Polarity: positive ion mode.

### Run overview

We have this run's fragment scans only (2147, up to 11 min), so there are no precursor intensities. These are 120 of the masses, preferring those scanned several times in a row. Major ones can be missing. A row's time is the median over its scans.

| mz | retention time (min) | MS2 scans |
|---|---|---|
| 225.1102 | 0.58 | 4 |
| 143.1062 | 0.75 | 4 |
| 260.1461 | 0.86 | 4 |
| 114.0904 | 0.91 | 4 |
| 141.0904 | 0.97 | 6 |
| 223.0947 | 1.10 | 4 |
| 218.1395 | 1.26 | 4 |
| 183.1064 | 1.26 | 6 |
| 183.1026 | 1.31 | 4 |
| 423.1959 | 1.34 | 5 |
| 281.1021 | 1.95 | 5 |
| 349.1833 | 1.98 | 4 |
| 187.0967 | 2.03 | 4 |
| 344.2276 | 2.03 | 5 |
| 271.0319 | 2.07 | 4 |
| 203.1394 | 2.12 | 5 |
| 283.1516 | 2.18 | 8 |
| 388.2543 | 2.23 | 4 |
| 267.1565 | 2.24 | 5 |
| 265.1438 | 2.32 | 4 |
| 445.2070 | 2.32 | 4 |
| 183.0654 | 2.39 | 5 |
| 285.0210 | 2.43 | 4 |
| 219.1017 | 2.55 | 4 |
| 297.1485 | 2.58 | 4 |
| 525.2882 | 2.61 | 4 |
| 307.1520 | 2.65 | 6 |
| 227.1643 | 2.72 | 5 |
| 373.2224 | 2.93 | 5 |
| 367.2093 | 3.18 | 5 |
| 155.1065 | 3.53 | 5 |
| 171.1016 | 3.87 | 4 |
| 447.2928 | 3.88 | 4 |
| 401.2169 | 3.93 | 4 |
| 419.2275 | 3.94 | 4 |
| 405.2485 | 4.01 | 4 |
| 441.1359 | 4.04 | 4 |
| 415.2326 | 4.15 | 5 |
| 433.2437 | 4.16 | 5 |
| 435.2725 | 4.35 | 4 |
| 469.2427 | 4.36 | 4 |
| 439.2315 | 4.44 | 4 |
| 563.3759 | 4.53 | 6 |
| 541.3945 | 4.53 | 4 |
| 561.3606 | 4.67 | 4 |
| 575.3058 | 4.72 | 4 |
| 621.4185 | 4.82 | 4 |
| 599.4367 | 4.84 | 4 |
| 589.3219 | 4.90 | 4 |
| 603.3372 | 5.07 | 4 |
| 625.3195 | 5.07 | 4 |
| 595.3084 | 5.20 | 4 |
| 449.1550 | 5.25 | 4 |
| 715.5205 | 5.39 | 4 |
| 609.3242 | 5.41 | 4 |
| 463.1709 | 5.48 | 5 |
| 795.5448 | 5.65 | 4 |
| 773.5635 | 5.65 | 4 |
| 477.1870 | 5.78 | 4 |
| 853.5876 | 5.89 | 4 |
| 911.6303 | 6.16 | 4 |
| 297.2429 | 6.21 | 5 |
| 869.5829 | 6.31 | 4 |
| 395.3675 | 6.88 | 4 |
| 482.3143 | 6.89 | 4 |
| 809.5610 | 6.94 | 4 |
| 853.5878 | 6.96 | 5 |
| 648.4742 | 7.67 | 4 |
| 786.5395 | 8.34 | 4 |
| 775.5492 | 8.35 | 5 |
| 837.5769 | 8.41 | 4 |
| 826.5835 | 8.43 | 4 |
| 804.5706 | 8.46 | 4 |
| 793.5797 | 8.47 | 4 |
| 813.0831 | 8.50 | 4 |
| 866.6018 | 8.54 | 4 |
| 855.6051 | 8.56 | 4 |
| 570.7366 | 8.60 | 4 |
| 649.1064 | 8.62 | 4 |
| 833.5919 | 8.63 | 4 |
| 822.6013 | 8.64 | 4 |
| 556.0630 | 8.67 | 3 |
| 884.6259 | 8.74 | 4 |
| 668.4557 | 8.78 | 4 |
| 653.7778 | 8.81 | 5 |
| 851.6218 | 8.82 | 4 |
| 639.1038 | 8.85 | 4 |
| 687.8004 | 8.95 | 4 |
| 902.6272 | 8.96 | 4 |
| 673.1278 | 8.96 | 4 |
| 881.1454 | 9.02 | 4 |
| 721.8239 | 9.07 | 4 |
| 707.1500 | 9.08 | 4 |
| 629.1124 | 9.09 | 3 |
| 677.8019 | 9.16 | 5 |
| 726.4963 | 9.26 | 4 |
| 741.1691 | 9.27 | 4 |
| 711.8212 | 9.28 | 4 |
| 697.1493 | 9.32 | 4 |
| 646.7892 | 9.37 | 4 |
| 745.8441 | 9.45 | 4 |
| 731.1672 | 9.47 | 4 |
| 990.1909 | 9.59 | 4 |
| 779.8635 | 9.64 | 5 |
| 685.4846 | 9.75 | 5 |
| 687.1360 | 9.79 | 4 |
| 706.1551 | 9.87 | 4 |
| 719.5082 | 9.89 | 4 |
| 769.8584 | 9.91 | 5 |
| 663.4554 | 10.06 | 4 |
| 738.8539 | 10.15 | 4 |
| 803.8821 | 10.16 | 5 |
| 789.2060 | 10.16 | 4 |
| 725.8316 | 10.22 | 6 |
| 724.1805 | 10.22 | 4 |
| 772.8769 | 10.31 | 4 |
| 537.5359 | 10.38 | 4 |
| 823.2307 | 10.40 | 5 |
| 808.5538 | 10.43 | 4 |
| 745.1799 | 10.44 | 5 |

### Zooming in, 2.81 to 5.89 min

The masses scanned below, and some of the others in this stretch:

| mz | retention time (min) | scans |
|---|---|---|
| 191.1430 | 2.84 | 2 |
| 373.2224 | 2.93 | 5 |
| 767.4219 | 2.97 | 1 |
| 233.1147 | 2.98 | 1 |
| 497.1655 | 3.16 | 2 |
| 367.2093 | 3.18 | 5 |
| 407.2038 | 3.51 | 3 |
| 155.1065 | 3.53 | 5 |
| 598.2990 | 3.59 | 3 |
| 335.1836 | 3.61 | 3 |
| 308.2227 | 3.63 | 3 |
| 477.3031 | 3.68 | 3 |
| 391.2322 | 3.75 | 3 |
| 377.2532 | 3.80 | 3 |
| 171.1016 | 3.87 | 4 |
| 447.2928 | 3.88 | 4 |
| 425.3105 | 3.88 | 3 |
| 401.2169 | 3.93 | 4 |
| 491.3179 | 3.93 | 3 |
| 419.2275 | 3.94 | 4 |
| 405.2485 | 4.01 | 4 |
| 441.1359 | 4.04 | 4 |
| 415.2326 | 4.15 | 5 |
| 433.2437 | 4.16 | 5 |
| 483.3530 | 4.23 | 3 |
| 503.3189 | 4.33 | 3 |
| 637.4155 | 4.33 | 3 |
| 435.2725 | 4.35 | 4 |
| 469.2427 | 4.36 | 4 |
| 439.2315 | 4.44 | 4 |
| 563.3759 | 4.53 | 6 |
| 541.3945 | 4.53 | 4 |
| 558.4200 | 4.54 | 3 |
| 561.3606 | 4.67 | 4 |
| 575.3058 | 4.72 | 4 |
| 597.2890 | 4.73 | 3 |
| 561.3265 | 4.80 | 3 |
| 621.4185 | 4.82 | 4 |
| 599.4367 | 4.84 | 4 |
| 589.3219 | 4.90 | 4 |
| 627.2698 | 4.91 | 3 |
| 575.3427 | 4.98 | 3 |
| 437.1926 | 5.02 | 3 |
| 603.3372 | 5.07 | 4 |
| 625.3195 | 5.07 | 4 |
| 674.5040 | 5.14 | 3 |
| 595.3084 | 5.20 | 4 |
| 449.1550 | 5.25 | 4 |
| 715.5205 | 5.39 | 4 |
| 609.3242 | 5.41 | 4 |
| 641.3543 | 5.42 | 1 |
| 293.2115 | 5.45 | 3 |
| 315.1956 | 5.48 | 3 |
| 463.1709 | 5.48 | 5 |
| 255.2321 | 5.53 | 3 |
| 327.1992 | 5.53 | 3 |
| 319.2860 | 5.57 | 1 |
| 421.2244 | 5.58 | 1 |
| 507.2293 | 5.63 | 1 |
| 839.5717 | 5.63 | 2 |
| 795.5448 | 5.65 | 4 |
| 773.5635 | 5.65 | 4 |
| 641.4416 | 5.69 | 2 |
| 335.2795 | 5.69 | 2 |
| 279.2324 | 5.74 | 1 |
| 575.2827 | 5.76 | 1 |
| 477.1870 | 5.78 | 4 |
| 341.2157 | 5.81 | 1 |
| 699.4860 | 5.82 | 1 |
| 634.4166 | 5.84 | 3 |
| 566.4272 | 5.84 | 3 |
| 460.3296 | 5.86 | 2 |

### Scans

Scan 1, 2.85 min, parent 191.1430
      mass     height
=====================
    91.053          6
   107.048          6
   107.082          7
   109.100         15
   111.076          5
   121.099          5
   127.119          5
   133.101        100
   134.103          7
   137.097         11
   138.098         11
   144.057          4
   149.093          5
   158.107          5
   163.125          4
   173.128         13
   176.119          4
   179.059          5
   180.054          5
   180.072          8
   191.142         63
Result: The ion is C13H19O+.
Structure candidates for C13H18O [M+H]+, most likely first: 4-(2,4,4-trimethylcyclohexa-1,5-dien-1-yl)but-3-en-2-one, CC(=O)C=CC1=C(C)CC(C)(C)C=C1 (9%); Megastigmatrienone, C=CC=CC1C(C)=CC(=O)CC1(C)C (9%); 4-(2,6,6-trimethylcyclohex-2-en-1-ylidene)but-3-en-2-one, CC(=O)C=C=C1C(C)=CCCC1(C)C (4%); not listed (78%)
Fragment ions: 191.142: precursor; 137.097: C9H13O+ (loss of C4H6); 133.101: C10H13+ (loss of C3H6O); 107.048: C7H7O+ (loss of C6H12); 91.053: C7H7+

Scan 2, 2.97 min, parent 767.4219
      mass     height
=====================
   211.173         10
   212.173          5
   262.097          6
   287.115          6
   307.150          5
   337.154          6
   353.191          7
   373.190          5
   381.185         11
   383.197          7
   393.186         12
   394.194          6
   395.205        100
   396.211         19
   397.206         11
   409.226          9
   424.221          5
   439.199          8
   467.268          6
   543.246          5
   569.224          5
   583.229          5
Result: Ion C38H64NaO14+, likely [2M+Na]+ of C19H32O7; structure open. This ion alone may not settle the call.
Fragment ions: 397.206: C17H33O10+; 393.186: C28H25O2+; 381.185: C27H25O2+; 353.191: C26H25O+; 307.150: C15H24NaO5+

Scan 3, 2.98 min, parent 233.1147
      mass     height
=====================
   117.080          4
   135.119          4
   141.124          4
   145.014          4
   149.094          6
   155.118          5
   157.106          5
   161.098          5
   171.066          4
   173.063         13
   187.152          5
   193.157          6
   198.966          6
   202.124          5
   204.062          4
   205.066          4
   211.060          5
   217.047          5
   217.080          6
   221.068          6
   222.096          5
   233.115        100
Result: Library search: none. Formula: undetermined. Fragments with one fitting formula: 155.118 C8H15N2O+.

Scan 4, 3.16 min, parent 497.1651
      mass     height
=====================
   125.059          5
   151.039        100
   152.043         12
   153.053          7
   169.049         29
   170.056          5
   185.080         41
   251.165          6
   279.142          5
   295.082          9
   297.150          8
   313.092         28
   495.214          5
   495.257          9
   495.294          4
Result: Ion C23H29O12+, likely [M+H]+ of C23H28O12; structure open. Class: Tannins.
Structure candidates for C23H28O12 [M+H]+, most likely first: COc1cc(C(=O)OCC2OC(Oc3cc(OC)c(OC)c(OC)c3)C(O)C(O)C2O)ccc1O (44%); not listed (56%)
Fragment ions: 313.092: C14H17O8+; 295.082: C14H15O7+; 185.080: C9H13O4+; 169.049: C8H9O4+; 151.039: C8H7O3+; 125.059: C7H9O2+

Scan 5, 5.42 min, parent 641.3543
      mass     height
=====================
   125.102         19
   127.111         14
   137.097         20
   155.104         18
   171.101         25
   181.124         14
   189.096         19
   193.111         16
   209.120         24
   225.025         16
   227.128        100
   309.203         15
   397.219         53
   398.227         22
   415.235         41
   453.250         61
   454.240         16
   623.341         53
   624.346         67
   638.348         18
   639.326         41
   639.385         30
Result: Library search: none. Formula: undetermined. Precursor loses H2O to 623.341.

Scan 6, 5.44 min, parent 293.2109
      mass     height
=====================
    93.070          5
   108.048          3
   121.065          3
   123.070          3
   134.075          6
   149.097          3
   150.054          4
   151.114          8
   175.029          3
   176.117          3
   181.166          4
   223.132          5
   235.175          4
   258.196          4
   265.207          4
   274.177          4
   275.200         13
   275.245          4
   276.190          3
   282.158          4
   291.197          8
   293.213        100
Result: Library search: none. Formula: undetermined. Precursor loses H2O to 275.200. Fragments with one fitting formula: 149.097 C10H13O+, 121.065 C8H9O+, 93.070 C7H9+.

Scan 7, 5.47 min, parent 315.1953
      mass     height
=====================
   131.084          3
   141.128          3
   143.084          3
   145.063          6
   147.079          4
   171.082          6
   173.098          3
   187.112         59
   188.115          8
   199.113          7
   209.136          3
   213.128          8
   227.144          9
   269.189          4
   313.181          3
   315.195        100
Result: [M+H]+ of C20H26O3; a weak lead is CC(C)c1ccc2c(c1)C(=O)CC1C(C)(C(=O)O)CCCC21C or something close to it. A better scan would help confirm this.
Structure candidates for C20H26O3 [M+H]+, most likely first: CC(C)c1ccc2c(c1)C(=O)CC1C(C)(C(=O)O)CCCC21C (39%); CCc1c(C)ccc2c1C(=O)CC1C(C)(C(=O)O)CCCC21C (3%); not listed (58%)
Fragment ions: 315.195: precursor; 269.189: C19H25O+ (loss of CH2O2); 187.112: C13H15O+; 141.128: C9H17O+; 131.084: C10H11+

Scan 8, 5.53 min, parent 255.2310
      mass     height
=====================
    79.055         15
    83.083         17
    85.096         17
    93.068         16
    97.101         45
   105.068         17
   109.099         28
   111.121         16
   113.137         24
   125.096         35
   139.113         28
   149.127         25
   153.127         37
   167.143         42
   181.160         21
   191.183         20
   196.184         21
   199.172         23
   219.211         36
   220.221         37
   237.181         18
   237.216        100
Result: Tentative composition C16H31O2+.

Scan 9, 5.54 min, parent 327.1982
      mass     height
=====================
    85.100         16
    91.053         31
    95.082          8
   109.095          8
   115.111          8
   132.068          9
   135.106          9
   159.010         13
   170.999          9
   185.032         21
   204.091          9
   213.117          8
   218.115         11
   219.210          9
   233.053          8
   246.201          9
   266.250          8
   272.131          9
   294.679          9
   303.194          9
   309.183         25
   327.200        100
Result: Tentative composition C18H31O3S+. A better scan would help confirm this.

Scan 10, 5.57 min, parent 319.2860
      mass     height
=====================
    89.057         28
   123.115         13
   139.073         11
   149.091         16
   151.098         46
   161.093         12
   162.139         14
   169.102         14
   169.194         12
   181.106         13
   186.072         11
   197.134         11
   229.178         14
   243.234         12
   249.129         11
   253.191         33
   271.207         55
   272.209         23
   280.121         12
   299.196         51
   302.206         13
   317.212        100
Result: Tentative composition C18H39O4+. A better scan would help confirm this. Some main peaks are unassigned, so the spectrum may be mixed.

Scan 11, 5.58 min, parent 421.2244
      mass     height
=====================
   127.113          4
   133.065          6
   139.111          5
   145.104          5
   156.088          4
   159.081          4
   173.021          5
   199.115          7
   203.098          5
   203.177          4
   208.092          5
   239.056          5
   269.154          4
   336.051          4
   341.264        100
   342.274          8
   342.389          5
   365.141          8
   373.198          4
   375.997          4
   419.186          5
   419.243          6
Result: Ion C18H38NaO7S+, likely [M+Na]+ of C18H38O7S; structure open. A better scan would help confirm this.
Structure candidates for C18H38O7S [M+Na]+, most likely first: 2-[2-(2-dodecoxyethoxy)ethoxy]ethyl hydrogen sulfate, CCCCCCCCCCCCOCCOCCOCCOS(=O)(=O)O (40%); not listed (60%)
Fragment ions: 341.264: C18H38NaO4+ (loss of SO3); 269.154: C13H26NaO2S+; 199.115: C11H19OS+; 145.104: C8H17S+; 139.111: C9H15O+; 133.065: C9H9O+

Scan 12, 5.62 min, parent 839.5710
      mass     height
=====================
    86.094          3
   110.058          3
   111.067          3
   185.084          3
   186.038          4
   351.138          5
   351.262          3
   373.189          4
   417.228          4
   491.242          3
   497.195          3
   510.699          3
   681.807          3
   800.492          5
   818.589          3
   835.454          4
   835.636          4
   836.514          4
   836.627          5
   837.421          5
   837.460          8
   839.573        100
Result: Tentative composition C41H84NaO15+. This ion alone may not settle the call.

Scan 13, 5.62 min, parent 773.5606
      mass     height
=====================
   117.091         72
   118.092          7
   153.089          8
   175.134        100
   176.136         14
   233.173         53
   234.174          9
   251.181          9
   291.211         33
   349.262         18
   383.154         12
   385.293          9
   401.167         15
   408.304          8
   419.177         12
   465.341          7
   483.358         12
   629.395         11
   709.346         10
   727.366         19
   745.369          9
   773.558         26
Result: Tentative composition C39H81O14+. A better scan would help confirm this.

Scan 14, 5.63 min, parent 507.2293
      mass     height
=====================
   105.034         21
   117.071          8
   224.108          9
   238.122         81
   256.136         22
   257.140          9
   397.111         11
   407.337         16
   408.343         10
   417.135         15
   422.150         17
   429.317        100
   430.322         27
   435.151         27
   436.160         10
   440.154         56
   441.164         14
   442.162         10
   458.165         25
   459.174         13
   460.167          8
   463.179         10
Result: The ion is C32H31N2O4+. A better scan would help confirm this.

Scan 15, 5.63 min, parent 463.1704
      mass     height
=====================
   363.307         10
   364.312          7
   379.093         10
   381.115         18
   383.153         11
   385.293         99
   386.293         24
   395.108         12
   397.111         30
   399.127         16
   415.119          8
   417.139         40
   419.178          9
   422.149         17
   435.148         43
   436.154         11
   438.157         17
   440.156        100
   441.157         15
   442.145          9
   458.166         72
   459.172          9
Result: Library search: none. Formula: undetermined. Precursor loses C5H8 to 395.108.

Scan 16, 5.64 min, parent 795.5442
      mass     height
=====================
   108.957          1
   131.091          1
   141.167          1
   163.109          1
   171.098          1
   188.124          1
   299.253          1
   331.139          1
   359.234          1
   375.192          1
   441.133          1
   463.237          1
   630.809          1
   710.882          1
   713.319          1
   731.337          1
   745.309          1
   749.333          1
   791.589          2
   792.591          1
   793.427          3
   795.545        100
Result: Tentative composition C39H80NaO14+. This ion alone may not settle the call.

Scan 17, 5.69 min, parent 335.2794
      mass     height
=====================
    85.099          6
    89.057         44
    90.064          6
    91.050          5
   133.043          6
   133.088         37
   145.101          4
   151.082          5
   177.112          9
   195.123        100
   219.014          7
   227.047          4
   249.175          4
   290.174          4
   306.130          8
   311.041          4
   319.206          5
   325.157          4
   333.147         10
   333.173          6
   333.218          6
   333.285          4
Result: Ion C18H39O5+, likely [M+H]+ of C18H38O5; structure open. Class: Organooxygen compounds.
Structure candidates for C18H38O5 [M+H]+, most likely first: 2-[2-[2-(2-decoxyethoxy)ethoxy]ethoxy]ethanol, CCCCCCCCCCOCCOCCOCCOCCO (38%); 2-[2-[2-[2-(3-methylnonoxy)ethoxy]ethoxy]ethoxy]ethanol, CCCCCCC(C)CCOCCOCCOCCOCCO (5%); not listed (57%)
Fragment ions: 195.123: C8H19O5+; 145.101: C11H13+

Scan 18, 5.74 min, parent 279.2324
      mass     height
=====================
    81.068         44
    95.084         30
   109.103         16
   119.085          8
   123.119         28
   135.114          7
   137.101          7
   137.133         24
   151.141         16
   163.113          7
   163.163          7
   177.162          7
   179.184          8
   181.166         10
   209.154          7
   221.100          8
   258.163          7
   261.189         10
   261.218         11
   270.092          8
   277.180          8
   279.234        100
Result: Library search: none. Formula: undetermined. Fragments with one fitting formula: 137.133 C10H17+, 119.085 C9H11+.

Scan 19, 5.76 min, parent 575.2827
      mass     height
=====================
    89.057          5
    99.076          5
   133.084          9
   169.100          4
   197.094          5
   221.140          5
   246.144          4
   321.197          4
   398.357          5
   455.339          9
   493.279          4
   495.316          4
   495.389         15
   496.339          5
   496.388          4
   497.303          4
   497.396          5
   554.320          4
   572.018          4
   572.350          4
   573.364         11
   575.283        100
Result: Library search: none. Formula: undetermined. Precursor loses HPO3 to 495.316.

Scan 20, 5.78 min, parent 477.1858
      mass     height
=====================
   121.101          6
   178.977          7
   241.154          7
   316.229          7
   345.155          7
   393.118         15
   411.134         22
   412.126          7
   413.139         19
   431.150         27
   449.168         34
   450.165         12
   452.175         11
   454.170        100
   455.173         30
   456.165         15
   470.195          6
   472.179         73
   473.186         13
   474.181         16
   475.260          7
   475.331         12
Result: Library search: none. Formula: undetermined. Fragments with one fitting formula: 121.101 C9H13+.

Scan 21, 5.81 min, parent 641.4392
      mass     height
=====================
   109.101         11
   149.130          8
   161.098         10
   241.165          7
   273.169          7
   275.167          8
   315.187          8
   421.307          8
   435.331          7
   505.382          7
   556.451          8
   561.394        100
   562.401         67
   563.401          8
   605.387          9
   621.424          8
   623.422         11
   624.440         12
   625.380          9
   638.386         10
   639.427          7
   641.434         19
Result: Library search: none. Formula: undetermined. Fragments with one fitting formula: 109.101 C8H13+.

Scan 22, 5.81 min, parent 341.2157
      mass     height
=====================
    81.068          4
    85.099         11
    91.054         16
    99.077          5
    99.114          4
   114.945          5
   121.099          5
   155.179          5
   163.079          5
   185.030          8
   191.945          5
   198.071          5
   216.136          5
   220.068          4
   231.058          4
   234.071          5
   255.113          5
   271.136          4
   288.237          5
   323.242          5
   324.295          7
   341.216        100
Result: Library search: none. Formula: undetermined. Fragments with one fitting formula: 155.179 C11H23+, 91.054 C7H7+. Often a marker: 91.054 (benzyl or tropylium); isomers are possible.

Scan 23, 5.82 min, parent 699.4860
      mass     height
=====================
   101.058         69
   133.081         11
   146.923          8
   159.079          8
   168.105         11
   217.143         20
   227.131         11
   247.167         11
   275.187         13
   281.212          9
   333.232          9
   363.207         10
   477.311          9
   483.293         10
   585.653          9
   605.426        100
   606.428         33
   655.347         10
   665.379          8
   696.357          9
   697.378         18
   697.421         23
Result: Tentative composition C35H71O13+. A better scan would help confirm this.

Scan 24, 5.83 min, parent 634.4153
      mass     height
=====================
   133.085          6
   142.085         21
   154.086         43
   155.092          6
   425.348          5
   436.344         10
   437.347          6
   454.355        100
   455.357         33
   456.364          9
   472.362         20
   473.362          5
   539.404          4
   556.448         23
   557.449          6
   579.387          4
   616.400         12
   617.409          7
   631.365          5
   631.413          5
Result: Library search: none. Formula: undetermined. Precursor loses C6H10O5 to 472.362. Fragments with one fitting formula: 155.092 C6H11N4O+.

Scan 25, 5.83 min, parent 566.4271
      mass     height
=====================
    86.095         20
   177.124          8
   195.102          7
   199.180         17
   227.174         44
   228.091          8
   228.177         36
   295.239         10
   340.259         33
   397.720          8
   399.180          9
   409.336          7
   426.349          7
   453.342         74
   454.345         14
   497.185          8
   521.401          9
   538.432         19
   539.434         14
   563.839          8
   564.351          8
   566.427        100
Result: Ion C30H56N5O5+, likely [M+H]+ of C30H55N5O5; structure open. Class: Carboxylic acids and derivatives.
Structure candidates for C30H55N5O5 [M+H]+, most likely first: Viscumamide, CCC(C)C1NC(=O)C(CC(C)C)NC(=O)C(C(C)CC)NC(=O)C(CC(C)C)NC(=O)C(CC(C)C)NC1=O (21%); Clavatustide C, CCC(C)C1NC(=O)C(CC(C)C)NC(=O)C(CC(C)C)NC(=O)C(CC(C)C)NC(=O)C(C(C)CC)NC1=O (19%); Cyclo-(L-Ile-Leu-Leu-Leu-Leu), CCC(C)C1NC(=O)C(CC(C)C)NC(=O)C(CC(C)C)NC(=O)C(CC(C)C)NC(=O)C(CC(C)C)NC1=O (7%); CC(C)CC1NC(=O)C(CC(C)C)NC(=O)C(CC(C)C)NC(=O)C(CC(C)C)NC(=O)C(CC(C)C)NC1=O (5%); not listed (48%)
Fragment ions: 566.427: precursor; 538.432: C29H56N5O4+ (loss of CO); 453.342: C24H45N4O4+; 340.259: C18H34N3O3+; 295.239: C17H31N2O2+; 227.174: C12H23N2O2+; 199.180: C11H23N2O+; 195.102: C11H15O3+; 177.124: C7H17N2O3+; 86.095: C5H12N+

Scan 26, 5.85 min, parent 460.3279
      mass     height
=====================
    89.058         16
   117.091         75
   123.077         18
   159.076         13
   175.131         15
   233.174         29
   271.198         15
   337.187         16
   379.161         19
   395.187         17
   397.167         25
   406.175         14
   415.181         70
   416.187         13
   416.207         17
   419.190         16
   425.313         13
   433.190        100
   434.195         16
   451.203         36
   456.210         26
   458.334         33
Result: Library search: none. Formula: undetermined. Fragments with one fitting formula: 159.076 C6H11N2O3+, 117.091 C6H13O2+.

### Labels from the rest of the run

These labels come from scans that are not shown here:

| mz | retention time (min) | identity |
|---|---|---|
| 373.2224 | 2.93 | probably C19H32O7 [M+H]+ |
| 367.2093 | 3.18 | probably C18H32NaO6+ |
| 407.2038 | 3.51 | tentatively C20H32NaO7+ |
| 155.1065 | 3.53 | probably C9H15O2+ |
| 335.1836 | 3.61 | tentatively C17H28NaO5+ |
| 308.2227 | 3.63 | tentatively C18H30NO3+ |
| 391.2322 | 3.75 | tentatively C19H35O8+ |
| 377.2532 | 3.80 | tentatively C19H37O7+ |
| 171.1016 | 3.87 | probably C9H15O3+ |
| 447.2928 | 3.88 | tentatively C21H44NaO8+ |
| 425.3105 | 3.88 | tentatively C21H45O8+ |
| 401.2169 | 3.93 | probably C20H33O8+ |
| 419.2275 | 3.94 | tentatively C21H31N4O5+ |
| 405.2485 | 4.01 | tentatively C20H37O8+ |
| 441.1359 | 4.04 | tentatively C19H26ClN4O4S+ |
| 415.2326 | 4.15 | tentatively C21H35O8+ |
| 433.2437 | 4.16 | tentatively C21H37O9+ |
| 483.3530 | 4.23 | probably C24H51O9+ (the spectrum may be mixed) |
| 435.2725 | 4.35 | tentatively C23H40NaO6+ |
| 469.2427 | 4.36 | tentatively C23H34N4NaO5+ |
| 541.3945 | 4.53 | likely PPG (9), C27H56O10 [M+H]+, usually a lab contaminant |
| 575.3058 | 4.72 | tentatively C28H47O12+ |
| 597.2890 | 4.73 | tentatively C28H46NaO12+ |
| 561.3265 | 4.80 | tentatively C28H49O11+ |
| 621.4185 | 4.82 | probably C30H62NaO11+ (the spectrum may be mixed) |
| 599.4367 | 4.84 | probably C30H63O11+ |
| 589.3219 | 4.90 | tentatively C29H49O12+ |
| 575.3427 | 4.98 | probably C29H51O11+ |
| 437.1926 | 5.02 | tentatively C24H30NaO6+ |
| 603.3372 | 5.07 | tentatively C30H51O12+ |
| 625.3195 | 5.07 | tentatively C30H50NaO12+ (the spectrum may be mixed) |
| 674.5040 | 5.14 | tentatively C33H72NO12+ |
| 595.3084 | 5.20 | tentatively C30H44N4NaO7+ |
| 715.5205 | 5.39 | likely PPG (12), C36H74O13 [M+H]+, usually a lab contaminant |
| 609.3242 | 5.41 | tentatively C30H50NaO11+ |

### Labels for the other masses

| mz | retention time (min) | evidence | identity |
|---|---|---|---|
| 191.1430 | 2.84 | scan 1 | C13H19O+ |
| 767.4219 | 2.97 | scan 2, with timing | probably [2M+Na]+ of the molecule that gives 373.2224 (C19H32O7) |
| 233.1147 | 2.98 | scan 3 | unknown |
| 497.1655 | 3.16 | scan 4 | probably C23H28O12 [M+H]+ |
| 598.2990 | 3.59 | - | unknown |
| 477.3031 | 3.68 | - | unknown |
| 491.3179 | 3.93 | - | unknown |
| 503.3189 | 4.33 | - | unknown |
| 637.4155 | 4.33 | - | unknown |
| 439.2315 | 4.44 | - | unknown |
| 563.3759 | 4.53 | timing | probably [M+Na]+ of the molecule that gives 541.3945 (likely PPG (9)), usually a lab contaminant |
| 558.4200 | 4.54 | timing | probably [M+NH4]+ of the molecule that gives 541.3945 (likely PPG (9)), usually a lab contaminant |
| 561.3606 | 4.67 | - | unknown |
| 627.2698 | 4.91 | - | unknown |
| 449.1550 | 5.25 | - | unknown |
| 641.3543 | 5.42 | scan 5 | unknown |
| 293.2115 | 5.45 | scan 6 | unknown |
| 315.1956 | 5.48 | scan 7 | tentatively CC(C)c1ccc2c(c1)C(=O)CC1C(C)(C(=O)O)CCCC21C or an isomer, C20H26O3 [M+H]+ |
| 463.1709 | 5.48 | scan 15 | unknown |
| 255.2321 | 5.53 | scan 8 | tentatively C16H31O2+ |
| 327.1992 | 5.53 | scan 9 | tentatively C18H31O3S+ |
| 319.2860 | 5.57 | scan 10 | tentatively C18H39O4+ (the spectrum may be mixed) |
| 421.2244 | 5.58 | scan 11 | probably C18H38O7S [M+Na]+ |
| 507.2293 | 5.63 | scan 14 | probably C32H31N2O4+ |
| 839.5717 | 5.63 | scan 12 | tentatively C41H84NaO15+ |
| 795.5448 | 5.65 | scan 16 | tentatively C39H80NaO14+ |
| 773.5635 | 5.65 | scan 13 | tentatively C39H81O14+ |
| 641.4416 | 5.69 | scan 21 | unknown |
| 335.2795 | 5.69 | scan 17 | probably C18H38O5 [M+H]+ |
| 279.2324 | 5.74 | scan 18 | unknown |
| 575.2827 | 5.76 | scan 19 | unknown |
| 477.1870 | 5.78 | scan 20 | unknown |
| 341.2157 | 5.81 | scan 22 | unknown |
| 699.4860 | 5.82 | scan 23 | tentatively C35H71O13+ |
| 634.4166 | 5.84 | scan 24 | unknown |
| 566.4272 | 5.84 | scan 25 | probably C30H55N5O5 [M+H]+ |
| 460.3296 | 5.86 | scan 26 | unknown |

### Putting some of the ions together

- At 2.93 min, 2 masses probably come from one molecule, C19H32O7: 373.2224 [M+H]+ and 767.4219 [2M+Na]+.
- At 4.53 min, 3 masses probably come from one molecule, likely PPG (9) (C27H56O10), usually a lab contaminant: 541.3945 [M+H]+, 563.3759 [M+Na]+ and 558.4200 [M+NH4]+.